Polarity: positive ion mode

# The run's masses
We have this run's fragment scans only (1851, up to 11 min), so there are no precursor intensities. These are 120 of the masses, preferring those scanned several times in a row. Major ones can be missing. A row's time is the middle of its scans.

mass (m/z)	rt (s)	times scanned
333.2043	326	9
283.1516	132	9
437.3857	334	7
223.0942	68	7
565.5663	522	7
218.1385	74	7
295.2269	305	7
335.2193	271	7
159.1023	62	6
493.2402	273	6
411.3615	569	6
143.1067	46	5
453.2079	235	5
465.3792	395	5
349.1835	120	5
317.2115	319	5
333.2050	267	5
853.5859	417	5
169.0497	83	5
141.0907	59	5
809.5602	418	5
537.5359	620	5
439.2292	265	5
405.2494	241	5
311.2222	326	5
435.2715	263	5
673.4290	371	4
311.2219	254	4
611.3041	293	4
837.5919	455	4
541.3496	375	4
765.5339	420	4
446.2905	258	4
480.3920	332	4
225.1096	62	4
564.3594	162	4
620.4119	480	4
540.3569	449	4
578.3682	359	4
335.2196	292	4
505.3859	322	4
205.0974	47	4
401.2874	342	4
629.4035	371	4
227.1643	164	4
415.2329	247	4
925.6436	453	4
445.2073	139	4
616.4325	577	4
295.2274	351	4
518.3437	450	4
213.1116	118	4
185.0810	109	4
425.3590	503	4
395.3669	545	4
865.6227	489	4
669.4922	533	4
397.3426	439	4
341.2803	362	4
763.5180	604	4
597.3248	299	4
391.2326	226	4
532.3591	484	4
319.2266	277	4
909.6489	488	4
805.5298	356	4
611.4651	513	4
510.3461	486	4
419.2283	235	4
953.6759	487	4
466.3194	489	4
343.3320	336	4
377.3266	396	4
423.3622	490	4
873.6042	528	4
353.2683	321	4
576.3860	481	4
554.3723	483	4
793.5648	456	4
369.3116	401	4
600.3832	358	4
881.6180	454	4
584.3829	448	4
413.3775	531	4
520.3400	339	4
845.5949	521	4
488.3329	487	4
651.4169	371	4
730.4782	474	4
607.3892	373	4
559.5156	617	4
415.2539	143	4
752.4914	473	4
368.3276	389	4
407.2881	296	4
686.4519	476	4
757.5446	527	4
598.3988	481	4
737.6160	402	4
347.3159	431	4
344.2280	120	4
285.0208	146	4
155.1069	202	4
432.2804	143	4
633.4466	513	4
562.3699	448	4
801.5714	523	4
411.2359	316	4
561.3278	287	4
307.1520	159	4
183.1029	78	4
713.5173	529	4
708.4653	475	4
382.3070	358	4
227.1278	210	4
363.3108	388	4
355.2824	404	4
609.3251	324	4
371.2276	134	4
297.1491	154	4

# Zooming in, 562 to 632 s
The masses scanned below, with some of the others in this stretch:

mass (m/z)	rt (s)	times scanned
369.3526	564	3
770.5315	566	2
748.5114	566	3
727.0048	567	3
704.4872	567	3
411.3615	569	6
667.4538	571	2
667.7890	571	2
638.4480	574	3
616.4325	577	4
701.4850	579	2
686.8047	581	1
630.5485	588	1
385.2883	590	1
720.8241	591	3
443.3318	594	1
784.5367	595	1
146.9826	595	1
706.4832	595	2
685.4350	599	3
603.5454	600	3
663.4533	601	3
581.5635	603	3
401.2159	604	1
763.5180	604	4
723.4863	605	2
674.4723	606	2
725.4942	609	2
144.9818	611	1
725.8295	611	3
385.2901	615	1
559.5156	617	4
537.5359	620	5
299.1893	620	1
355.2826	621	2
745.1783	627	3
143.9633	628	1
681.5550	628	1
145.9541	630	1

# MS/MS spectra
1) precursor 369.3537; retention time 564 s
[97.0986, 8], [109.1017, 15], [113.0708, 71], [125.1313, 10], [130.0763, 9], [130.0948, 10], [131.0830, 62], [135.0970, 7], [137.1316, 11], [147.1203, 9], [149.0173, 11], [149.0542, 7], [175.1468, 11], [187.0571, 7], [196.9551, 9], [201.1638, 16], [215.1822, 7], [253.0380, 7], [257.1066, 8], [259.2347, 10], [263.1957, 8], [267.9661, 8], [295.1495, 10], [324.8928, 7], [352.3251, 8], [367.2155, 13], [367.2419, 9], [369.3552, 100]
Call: Low-mass fragments fit 137.1316 C10H17+, 113.0708 C5H9N2O+, 109.1017 C8H13+.

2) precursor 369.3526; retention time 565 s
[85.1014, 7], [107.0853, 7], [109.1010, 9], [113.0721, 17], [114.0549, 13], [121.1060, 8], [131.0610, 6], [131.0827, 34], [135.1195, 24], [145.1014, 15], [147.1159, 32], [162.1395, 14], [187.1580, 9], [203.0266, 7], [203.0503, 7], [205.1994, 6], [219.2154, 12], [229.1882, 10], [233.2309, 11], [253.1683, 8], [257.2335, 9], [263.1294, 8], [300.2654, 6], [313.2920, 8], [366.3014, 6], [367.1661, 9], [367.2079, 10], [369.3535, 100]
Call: Low-mass fragments fit 147.1159 C11H15+, 145.1014 C11H13+, 114.0549 C5H8NO2+, 109.1010 C8H13+, 107.0853 C8H11+, 85.1014 C6H13+.

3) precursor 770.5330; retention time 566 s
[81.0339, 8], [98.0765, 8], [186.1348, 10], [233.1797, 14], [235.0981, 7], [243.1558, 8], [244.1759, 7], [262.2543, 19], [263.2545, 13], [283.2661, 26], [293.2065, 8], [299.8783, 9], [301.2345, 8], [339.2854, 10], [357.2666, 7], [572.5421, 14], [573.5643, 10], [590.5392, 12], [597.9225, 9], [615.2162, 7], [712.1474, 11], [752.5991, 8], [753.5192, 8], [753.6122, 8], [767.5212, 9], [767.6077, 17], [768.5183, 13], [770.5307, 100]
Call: Ion formula probably C42H77NO9P+.

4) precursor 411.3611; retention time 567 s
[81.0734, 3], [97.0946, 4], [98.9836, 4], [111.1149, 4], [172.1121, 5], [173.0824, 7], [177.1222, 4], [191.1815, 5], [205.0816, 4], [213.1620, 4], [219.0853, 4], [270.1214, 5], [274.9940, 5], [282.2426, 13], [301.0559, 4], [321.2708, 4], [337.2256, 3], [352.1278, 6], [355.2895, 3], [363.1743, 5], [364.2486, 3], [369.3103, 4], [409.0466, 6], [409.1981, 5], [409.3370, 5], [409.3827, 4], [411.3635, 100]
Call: Ion formula probably C29H47O+. A better scan would help confirm this.

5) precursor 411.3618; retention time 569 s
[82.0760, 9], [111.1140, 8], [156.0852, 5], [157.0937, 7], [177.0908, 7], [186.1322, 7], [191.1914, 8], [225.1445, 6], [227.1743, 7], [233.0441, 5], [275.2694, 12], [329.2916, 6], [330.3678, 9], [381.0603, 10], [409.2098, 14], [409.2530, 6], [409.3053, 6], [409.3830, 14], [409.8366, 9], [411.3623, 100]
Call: Ion formula probably C29H47O+. A better scan would help confirm this.

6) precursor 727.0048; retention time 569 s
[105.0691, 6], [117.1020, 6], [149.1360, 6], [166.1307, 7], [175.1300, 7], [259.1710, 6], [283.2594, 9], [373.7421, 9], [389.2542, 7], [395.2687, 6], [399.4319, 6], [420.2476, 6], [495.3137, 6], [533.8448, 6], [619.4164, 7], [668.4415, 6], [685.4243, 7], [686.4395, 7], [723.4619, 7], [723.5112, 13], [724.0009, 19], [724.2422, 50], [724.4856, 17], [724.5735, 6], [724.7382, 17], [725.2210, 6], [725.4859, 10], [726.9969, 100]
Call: Low-mass fragments fit 117.1020 C5H13N2O+, 105.0691 C8H9+.

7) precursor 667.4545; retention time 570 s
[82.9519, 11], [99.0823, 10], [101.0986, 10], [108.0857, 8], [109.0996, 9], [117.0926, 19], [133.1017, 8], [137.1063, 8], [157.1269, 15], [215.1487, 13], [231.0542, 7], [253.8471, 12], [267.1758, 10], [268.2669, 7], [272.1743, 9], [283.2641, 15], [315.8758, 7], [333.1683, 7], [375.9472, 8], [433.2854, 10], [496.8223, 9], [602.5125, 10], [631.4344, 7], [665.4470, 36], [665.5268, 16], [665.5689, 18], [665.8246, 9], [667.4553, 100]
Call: Mass differences fit 2 H2O to 631.4344.

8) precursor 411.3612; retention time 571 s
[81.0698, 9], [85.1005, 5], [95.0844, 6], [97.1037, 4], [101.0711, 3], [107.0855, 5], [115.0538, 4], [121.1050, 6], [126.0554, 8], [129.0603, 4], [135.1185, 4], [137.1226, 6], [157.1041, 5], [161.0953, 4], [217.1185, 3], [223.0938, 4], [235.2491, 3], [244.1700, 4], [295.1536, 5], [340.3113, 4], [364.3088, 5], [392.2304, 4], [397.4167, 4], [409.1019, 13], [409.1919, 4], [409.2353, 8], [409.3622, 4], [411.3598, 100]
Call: Ion formula probably C29H47O+. A better scan would help confirm this.

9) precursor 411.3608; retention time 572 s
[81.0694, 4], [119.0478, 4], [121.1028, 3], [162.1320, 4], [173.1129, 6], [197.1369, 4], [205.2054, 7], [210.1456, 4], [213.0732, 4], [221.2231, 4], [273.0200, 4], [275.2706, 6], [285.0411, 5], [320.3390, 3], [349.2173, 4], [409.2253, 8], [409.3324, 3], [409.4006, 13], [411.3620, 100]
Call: Ion formula probably C29H47O+. A better scan would help confirm this.

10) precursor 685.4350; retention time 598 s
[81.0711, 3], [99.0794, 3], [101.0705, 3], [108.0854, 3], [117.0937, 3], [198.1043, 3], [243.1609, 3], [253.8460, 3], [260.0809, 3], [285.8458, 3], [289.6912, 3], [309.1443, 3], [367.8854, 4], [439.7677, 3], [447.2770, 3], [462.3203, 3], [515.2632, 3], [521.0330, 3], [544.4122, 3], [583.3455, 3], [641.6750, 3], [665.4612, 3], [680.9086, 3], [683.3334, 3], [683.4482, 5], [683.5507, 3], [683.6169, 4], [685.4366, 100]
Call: The ion is C42H63NaO4P+. Another ion of the same compound would help confirm this.

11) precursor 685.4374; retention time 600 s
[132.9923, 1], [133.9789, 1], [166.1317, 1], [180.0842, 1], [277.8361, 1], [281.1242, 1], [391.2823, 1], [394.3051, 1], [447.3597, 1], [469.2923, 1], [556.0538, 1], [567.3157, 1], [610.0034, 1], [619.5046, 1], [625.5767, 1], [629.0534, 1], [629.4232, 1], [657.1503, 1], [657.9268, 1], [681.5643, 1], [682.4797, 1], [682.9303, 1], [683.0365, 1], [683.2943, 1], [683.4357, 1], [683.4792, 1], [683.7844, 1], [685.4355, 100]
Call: The ion is C42H63NaO4P+. Another ion of the same compound would help confirm this.

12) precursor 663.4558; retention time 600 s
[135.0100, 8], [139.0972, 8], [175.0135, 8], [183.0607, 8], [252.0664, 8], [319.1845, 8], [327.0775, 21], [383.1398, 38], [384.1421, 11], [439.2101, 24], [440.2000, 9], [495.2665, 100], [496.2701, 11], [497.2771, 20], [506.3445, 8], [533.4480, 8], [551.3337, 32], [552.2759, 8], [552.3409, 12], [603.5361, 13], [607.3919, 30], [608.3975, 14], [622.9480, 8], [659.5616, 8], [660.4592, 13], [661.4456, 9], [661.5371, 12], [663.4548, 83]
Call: Ion formula probably C42H64O4P+. Confidence 0.81. Likely class: Organic phosphoric acids and derivatives.
Possible structures for C42H63O4P [M+H]+ (probability): 0.20 Tris(2,4-di-tert-butylphenyl)phosphate, CC(C)(C)c1ccc(OP(=O)(Oc2ccc(C(C)(C)C)cc2C(C)(C)C)Oc2ccc(C(C)(C)C)cc2C(C)(C)C)c(C(C)(C)C)c1; 0.80 not listed
Peak formulas, by exact mass: 327.0775 C18H16O4P+; 383.1398 C22H24O4P+; 495.2665 C30H40O4P+ (loss of C12H24); 607.3919 C38H56O4P+ (loss of C4H8); 663.4548 precursor

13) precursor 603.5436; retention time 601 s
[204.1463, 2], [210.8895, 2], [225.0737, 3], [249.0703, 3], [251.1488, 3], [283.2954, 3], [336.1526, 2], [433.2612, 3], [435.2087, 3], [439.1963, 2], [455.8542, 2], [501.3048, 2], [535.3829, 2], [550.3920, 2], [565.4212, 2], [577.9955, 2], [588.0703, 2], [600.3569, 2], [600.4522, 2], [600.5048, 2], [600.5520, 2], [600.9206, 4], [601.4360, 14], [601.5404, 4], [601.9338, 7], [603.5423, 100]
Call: Ion formula probably C36H72N2NaO3+. Another ion of the same compound would help confirm this.

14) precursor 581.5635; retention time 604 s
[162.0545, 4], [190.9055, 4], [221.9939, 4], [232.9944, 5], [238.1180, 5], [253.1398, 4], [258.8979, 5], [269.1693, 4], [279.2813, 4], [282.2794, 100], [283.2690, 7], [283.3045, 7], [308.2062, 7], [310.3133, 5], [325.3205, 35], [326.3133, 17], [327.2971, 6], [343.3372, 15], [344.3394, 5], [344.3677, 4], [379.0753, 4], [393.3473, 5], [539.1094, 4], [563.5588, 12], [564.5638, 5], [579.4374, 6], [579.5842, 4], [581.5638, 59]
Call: Ion formula probably C36H73N2O3+. A better scan would help confirm this. Confidence 0.90.
Peak formulas, by exact mass: 282.2794 C18H36NO+; 325.3205 C20H41N2O+; 581.5638 precursor

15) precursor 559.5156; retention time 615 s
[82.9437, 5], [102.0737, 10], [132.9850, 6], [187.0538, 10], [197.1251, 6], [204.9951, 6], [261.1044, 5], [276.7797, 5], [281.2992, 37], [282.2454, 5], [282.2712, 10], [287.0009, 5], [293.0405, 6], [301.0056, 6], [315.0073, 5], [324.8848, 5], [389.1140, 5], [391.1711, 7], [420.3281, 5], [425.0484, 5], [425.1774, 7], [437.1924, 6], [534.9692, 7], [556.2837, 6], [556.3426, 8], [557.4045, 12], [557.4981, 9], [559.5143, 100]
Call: Ion formula probably C34H68N2NaO2+. Another ion of the same compound would help confirm this.

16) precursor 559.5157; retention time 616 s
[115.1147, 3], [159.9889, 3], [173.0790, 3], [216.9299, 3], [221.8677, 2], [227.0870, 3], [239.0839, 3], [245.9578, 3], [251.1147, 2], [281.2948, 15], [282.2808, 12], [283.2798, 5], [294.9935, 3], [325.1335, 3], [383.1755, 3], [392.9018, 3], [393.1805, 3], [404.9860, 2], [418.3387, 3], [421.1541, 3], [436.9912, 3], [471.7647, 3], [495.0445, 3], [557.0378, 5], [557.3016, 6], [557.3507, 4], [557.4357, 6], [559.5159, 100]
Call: Ion formula probably C34H68N2NaO2+. Another ion of the same compound would help confirm this.

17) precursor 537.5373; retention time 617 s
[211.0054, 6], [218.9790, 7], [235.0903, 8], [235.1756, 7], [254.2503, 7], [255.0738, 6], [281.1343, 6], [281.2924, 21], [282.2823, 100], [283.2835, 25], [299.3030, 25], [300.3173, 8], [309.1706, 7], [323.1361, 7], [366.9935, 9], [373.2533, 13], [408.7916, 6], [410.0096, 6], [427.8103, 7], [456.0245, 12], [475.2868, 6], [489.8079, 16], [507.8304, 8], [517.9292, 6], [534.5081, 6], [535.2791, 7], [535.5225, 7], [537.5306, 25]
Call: Ion formula probably C34H69N2O2+. A better scan would help confirm this. Much of the strong signal is not assigned to this ion.

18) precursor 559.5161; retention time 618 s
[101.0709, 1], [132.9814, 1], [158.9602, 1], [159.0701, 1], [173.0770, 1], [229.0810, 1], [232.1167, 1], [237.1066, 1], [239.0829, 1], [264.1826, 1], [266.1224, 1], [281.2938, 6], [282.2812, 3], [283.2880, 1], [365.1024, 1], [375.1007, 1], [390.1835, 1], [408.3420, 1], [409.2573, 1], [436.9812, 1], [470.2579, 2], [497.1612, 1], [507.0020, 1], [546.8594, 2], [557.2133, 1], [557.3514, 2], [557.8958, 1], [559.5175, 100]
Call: Ion formula probably C34H68N2NaO2+. Another ion of the same compound would help confirm this.

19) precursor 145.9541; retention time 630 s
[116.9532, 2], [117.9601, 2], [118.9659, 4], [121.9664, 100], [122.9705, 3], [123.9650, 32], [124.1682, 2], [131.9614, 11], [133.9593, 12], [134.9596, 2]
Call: Likely inorganic or metal-containing ion. Confidence 0.80.

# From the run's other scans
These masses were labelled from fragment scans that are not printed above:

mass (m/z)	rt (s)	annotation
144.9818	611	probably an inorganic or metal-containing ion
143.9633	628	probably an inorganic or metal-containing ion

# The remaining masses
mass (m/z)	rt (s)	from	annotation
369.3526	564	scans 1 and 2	unlabelled
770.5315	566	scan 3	tentatively C42H77NO9P+
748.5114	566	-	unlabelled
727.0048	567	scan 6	unlabelled
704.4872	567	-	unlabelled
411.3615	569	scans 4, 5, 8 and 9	tentatively C29H47O+
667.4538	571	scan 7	unlabelled
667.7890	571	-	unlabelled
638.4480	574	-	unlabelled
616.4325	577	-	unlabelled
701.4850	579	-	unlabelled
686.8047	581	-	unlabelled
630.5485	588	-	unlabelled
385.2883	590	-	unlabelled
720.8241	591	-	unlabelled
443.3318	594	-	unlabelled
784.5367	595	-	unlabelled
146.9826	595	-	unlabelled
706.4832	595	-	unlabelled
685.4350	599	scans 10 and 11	probably C42H63NaO4P+
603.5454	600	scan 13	tentatively C36H72N2NaO3+
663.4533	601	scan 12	tentatively C42H64O4P+
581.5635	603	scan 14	tentatively C36H73N2O3+
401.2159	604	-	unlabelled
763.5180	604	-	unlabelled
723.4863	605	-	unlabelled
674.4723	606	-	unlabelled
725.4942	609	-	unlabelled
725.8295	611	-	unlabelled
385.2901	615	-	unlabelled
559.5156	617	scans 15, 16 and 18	tentatively C34H68N2NaO2+
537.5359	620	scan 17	tentatively C34H69N2O2+ (the spectrum may be mixed)
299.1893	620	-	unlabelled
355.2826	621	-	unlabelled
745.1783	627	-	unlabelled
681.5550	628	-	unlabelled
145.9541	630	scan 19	probably an inorganic or metal-containing ion